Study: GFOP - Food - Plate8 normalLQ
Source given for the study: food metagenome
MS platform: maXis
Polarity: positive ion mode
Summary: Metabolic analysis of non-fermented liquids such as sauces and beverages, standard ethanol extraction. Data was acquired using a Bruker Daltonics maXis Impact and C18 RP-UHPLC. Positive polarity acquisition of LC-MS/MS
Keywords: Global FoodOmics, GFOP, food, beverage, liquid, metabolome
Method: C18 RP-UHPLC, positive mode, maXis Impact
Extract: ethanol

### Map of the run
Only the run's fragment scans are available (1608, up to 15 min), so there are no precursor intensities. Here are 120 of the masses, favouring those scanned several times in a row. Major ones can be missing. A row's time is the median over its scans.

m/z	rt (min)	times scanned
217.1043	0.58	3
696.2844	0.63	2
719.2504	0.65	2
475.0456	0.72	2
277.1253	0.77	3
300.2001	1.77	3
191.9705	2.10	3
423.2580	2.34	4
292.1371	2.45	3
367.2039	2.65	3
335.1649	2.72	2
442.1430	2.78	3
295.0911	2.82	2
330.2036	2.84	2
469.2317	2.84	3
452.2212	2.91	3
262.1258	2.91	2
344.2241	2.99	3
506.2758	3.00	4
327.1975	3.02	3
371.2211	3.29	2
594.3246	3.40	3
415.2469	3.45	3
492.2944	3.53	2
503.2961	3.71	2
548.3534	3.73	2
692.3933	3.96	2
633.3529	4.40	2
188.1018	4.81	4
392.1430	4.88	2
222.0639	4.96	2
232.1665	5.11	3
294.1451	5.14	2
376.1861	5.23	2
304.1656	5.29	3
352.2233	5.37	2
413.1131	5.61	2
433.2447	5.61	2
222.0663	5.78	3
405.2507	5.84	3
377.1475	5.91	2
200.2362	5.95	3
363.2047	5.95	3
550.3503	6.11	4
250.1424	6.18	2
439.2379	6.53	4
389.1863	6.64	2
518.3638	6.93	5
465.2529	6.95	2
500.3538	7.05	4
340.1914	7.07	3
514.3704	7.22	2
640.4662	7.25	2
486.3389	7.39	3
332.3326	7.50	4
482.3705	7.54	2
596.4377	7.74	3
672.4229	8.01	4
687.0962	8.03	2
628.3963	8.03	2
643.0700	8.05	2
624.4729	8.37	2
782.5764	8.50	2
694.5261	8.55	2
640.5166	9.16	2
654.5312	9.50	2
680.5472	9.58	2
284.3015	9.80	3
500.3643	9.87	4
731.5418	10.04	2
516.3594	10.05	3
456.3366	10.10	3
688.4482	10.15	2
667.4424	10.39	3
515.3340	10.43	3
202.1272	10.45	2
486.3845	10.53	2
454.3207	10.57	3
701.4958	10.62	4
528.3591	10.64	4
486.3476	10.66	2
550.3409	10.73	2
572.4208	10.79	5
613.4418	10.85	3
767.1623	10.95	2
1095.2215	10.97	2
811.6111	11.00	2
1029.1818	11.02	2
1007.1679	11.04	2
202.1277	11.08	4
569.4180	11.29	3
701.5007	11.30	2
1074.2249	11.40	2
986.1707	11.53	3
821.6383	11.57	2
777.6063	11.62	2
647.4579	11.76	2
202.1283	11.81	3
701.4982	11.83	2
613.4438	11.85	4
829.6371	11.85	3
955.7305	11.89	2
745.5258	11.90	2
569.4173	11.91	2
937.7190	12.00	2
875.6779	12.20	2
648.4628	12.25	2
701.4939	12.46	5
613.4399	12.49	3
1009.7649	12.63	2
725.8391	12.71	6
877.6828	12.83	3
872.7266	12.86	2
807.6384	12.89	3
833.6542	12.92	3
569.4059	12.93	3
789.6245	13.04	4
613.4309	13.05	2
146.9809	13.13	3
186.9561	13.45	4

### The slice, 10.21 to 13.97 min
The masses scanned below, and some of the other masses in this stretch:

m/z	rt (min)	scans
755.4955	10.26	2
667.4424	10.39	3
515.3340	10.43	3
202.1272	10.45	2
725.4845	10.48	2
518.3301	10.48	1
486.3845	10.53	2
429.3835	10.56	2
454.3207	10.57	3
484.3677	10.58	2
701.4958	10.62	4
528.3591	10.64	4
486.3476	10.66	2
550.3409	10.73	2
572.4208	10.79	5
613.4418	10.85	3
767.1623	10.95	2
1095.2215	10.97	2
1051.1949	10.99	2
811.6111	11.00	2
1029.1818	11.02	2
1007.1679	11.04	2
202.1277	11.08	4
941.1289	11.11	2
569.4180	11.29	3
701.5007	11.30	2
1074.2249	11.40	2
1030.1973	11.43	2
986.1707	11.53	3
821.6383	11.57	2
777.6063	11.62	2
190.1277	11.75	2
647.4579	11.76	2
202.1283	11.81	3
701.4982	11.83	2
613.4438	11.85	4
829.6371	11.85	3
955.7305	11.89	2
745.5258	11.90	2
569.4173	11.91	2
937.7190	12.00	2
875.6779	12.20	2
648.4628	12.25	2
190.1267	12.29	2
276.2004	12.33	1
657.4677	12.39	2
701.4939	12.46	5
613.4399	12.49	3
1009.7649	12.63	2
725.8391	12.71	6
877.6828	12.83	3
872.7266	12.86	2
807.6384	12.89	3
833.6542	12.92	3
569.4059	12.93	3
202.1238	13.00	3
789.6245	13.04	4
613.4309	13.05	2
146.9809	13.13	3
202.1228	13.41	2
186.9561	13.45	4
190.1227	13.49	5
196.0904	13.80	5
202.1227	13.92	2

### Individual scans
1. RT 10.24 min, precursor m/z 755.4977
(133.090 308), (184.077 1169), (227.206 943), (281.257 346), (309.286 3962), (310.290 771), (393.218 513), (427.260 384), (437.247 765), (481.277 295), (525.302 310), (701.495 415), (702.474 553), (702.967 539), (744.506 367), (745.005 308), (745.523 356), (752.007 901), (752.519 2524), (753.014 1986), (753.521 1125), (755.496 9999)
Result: The ion is C43H73NaO7P+. Another ion of the same compound would help confirm this.

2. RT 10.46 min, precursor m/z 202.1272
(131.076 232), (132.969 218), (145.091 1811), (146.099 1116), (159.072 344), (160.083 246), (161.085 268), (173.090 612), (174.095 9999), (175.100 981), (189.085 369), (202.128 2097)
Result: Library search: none. Candidate ion formulas, none certain: C10H20NOS+ 0.28. Neutral losses: C2H4 to 174.095.

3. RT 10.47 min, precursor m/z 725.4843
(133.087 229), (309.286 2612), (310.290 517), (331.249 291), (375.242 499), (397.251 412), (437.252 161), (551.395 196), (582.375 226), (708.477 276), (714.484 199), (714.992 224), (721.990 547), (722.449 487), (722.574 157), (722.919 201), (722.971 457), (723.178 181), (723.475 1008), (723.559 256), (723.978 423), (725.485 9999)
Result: Peaks explained: 551.395 C32H55O7+, 437.252 C24H37O7+, 397.251 C29H33O+, 331.249 C18H35O5+. Ion formula probably C40H69O11+.

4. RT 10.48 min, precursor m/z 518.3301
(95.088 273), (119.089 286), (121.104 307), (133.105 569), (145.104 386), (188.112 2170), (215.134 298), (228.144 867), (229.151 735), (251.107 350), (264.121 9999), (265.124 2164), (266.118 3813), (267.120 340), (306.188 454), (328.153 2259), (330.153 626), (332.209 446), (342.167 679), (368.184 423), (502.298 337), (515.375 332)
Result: Fragments: 330.153 C19H24NO2S+, 328.153 C19H22NO4+, 266.118 C17H16NO2+. Ion formula probably C30H48NO4S+.

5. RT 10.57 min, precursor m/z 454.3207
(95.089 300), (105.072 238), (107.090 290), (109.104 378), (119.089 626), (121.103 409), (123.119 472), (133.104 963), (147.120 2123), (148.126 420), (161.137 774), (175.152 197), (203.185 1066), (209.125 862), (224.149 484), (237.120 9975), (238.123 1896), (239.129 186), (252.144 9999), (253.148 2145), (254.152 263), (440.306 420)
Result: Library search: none. Candidate ion formulas, none certain: C22H48NO6S+ 0.09.

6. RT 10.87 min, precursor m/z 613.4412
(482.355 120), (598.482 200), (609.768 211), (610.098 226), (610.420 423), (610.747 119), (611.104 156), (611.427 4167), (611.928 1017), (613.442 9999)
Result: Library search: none. Candidate ion formulas, none certain: C45H57O+ 0.31.

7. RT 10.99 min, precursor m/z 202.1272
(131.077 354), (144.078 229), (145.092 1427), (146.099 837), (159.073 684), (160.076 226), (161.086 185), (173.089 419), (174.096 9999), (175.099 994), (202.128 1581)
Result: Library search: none. Candidate ion formulas, none certain: C10H20NOS+ 0.25. Neutral losses: C2H4 to 174.096.

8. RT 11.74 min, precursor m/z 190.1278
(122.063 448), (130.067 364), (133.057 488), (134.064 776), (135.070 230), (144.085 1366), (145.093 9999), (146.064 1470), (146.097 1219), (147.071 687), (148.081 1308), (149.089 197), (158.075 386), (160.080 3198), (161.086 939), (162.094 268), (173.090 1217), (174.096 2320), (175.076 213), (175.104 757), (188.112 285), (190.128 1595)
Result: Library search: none. Formula: undetermined. Neutral losses: C3H6 to 148.081, C2H6O to 144.085.

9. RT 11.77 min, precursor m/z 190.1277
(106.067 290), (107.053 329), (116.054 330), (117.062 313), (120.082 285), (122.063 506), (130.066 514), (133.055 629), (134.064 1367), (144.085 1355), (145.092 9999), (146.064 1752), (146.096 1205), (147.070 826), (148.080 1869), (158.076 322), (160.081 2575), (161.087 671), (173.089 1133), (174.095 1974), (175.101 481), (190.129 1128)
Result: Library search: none. Formula: undetermined. Neutral losses: C3H6 to 148.080, C2H6O to 144.085, C4H8 to 134.064.

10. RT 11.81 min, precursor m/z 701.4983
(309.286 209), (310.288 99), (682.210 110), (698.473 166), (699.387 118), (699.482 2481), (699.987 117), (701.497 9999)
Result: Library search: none. Candidate ion formulas, none certain: C42H69O8+ 0.16.

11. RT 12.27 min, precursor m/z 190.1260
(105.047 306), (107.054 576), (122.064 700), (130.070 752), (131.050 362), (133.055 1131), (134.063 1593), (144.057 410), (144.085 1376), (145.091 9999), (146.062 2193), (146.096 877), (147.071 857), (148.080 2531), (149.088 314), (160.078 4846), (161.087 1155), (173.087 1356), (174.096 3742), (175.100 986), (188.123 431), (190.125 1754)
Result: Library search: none. Formula: undetermined. Neutral losses: C3H6 to 148.080, C2H6O to 144.085, C4H8 to 134.063.

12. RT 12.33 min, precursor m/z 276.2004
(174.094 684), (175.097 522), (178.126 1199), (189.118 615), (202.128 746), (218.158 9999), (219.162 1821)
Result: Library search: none. Candidate ion formulas, none certain: C14H30NO2S+ 0.09.

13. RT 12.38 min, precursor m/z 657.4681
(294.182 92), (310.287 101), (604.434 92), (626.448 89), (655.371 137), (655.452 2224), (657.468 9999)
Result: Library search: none. Candidate ion formulas, none certain: C35H65N2O9+ 0.13.

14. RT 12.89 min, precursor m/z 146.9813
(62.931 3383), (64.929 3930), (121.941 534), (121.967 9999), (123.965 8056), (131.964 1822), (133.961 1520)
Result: Likely inorganic or metal-containing ion.

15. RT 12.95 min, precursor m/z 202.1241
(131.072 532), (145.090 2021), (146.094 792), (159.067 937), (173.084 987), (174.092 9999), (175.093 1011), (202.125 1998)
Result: [M+H]+ of C13H15NO; a weak lead is 6-ethoxy-2,4-dimethylquinoline, CCOc1ccc2nc(C)cc(C)c2c1 or something close to it. Class: Quinolines and derivatives.
Chance of each structure for C13H15NO [M+H]+:
39% 6-ethoxy-2,4-dimethylquinoline, CCOc1ccc2nc(C)cc(C)c2c1
61% none of these

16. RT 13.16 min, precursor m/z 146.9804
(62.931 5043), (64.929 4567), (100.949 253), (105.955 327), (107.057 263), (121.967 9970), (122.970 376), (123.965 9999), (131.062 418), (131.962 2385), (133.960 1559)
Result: Likely inorganic or metal-containing ion.

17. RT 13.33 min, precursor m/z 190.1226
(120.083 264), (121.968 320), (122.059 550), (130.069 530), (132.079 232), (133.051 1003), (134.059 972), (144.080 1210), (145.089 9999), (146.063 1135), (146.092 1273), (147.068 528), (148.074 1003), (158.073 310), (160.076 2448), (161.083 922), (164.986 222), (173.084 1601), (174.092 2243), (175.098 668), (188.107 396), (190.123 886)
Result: Assigned ions: 174.092 C11H12NO+, 160.076 C10H10NO+, 144.080 C10H10N+. Ion C12H16NO+, likely [M+H]+ of C12H15NO; structure open.
Chance of each structure for C12H15NO [M+H]+:
17% 2,2,4-trimethyl-1H-quinolin-6-ol, CC1=CC(C)(C)Nc2ccc(O)cc21
7% 2,2,4-trimethyl-1H-quinolin-7-ol, CC1=CC(C)(C)Nc2cc(O)ccc21
76% none of these

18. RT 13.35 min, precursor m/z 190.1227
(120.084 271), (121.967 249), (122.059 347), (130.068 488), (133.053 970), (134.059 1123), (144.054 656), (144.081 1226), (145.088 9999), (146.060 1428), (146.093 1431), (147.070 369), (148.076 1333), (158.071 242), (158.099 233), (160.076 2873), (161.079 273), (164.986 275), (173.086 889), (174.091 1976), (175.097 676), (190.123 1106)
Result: Peaks explained: 174.091 C11H12NO+, 160.076 C10H10NO+, 148.076 C9H10NO+, 146.060 C9H8NO+, 144.081 C10H10N+, 134.059 C8H8NO+. Ion C12H16NO+, likely [M+H]+ of C12H15NO; structure open.
Chance of each structure for C12H15NO [M+H]+:
17% 2,2,4-trimethyl-1H-quinolin-6-ol, CC1=CC(C)(C)Nc2ccc(O)cc21
7% 2,2,4-trimethyl-1H-quinolin-7-ol, CC1=CC(C)(C)Nc2cc(O)ccc21
76% none of these

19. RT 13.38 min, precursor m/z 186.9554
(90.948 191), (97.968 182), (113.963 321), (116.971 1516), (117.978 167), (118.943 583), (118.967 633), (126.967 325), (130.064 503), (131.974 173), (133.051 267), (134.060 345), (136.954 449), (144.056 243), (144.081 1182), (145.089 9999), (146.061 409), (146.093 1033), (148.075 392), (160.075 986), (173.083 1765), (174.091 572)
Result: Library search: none. Formula: undetermined.

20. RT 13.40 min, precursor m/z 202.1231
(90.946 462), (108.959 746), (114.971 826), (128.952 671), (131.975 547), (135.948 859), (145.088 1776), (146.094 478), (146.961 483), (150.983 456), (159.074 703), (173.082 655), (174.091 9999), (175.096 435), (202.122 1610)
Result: Ion formula probably C13H16NO+. This spectrum alone may not be enough to confirm it.
Chance of each structure for C13H15NO [M+H]+:
19% 6-ethoxy-2,4-dimethylquinoline, CCOc1ccc2nc(C)cc(C)c2c1
81% none of these

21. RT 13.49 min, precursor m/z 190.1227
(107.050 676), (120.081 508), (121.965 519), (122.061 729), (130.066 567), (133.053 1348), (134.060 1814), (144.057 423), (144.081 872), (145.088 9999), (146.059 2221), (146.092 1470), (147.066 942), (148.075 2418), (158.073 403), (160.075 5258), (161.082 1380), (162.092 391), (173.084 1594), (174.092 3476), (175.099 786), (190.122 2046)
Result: Fragments: 174.092 C11H12NO+, 160.075 C10H10NO+, 148.075 C9H10NO+. Ion C12H16NO+, likely [M+H]+ of C12H15NO; structure open.
Chance of each structure for C12H15NO [M+H]+:
17% 2,2,4-trimethyl-1H-quinolin-6-ol, CC1=CC(C)(C)Nc2ccc(O)cc21
7% 2,2,4-trimethyl-1H-quinolin-7-ol, CC1=CC(C)(C)Nc2cc(O)ccc21
76% none of these

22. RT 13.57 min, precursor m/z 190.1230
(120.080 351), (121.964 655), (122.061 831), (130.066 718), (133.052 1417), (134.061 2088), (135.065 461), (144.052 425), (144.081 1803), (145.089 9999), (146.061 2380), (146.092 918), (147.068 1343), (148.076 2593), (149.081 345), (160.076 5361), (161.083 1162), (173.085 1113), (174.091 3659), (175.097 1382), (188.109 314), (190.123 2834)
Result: Peaks explained: 174.091 C11H12NO+, 160.076 C10H10NO+. Ion C12H16NO+, likely [M+H]+ of C12H15NO; structure open.
Chance of each structure for C12H15NO [M+H]+:
17% 2,2,4-trimethyl-1H-quinolin-6-ol, CC1=CC(C)(C)Nc2ccc(O)cc21
7% 2,2,4-trimethyl-1H-quinolin-7-ol, CC1=CC(C)(C)Nc2cc(O)ccc21
76% none of these

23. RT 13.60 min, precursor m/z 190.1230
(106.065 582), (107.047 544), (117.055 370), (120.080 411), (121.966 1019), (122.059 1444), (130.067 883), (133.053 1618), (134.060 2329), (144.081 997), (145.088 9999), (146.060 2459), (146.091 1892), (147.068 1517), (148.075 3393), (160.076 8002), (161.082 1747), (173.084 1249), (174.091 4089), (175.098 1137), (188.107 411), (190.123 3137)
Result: Peaks explained: 174.091 C11H12NO+, 160.076 C10H10NO+, 148.075 C9H10NO+, 146.060 C9H8NO+, 134.060 C8H8NO+, 122.059 C7H8NO+. Ion C12H16NO+, likely [M+H]+ of C12H15NO; structure open.
Chance of each structure for C12H15NO [M+H]+:
17% 2,2,4-trimethyl-1H-quinolin-6-ol, CC1=CC(C)(C)Nc2ccc(O)cc21
7% 2,2,4-trimethyl-1H-quinolin-7-ol, CC1=CC(C)(C)Nc2cc(O)ccc21
76% none of these

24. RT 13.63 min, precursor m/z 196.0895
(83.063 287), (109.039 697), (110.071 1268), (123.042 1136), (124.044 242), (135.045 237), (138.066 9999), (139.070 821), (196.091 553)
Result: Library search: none. Formula: undetermined. Fragments with one fitting formula: 110.071 C5H8N3+.

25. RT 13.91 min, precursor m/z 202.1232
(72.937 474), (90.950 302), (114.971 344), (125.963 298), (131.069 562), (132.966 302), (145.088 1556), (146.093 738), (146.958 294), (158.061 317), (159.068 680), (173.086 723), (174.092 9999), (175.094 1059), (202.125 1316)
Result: Ion formula probably C13H16NO+. This spectrum alone may not be enough to confirm it.
Chance of each structure for C13H15NO [M+H]+:
47% 6-ethoxy-2,4-dimethylquinoline, CCOc1ccc2nc(C)cc(C)c2c1
53% none of these

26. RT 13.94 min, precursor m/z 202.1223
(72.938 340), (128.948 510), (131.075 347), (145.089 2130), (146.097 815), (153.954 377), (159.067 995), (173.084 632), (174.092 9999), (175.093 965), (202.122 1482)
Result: Fragment formulas: 174.092 C11H12NO+, 146.097 C10H12N+. [M+H]+ of C13H15NO; a weak lead is 6-ethoxy-2,4-dimethylquinoline, CCOc1ccc2nc(C)cc(C)c2c1 or something close to it. Class: Quinolines and derivatives.
Chance of each structure for C13H15NO [M+H]+:
39% 6-ethoxy-2,4-dimethylquinoline, CCOc1ccc2nc(C)cc(C)c2c1
61% none of these

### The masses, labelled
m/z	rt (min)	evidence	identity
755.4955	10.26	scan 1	probably C43H73NaO7P+, in a PEG-type series, so probably a contaminant
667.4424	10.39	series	likely an ethoxylated polymer, in a series 44.026 Da apart in neutral mass
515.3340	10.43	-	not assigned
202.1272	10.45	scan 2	not assigned
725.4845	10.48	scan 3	tentatively C40H69O11+, in a PEG-type series, so probably a contaminant
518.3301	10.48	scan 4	tentatively C30H48NO4S+
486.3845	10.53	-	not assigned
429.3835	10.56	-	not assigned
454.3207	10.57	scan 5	not assigned
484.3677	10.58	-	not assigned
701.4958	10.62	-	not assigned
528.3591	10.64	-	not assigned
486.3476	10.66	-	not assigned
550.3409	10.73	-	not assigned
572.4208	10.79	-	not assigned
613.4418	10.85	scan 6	not assigned
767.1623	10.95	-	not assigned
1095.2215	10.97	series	likely an ethoxylated polymer, in a series 44.026 Da apart in neutral mass
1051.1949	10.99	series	likely an ethoxylated polymer, in a series 44.026 Da apart in neutral mass
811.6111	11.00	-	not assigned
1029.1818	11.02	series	likely an ethoxylated polymer, in a series 44.026 Da apart in neutral mass
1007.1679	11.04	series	likely an ethoxylated polymer, in a series 44.026 Da apart in neutral mass
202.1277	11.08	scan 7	not assigned
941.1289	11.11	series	likely an ethoxylated polymer, in a series 44.026 Da apart in neutral mass
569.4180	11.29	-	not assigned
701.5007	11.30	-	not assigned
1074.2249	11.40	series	likely an ethoxylated polymer, in a series 44.026 Da apart in neutral mass
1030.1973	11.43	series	likely an ethoxylated polymer, in a series 44.026 Da apart in neutral mass
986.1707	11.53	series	likely an ethoxylated polymer, in a series 44.026 Da apart in neutral mass
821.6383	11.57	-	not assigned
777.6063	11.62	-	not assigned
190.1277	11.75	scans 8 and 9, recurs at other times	not assigned (perhaps background, or a peak's tail)
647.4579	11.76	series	likely an ethoxylated polymer, in a series 44.026 Da apart in neutral mass
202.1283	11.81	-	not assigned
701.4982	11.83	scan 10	not assigned
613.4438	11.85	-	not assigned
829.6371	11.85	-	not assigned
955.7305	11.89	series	likely an ethoxylated polymer, in a series 44.026 Da apart in neutral mass
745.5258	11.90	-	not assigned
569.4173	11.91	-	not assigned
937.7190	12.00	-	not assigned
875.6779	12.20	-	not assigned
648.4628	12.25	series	likely an ethoxylated polymer, in a series 44.026 Da apart in neutral mass
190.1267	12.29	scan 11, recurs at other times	not assigned (perhaps background, or a peak's tail)
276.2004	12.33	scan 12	not assigned
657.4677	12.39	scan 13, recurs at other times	not assigned (perhaps background, or a peak's tail)
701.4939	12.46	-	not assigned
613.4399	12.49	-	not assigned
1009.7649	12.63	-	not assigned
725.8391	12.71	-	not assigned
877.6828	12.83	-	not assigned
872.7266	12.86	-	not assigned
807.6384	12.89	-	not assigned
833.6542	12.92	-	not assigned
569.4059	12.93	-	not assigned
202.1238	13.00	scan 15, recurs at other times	tentatively 6-ethoxy-2,4-dimethylquinoline or an isomer, C13H15NO [M+H]+ (perhaps background, or a peak's tail)
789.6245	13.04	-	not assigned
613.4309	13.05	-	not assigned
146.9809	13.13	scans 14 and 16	probably an inorganic or metal-containing ion
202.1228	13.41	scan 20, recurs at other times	tentatively C13H16NO+ (perhaps background, or a peak's tail)
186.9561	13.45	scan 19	not assigned
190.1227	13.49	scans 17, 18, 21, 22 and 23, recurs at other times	probably C12H15NO [M+H]+ (perhaps background, or a peak's tail)
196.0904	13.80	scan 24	not assigned
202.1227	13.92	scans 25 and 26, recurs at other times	tentatively 6-ethoxy-2,4-dimethylquinoline or an isomer, C13H15NO [M+H]+ (perhaps background, or a peak's tail)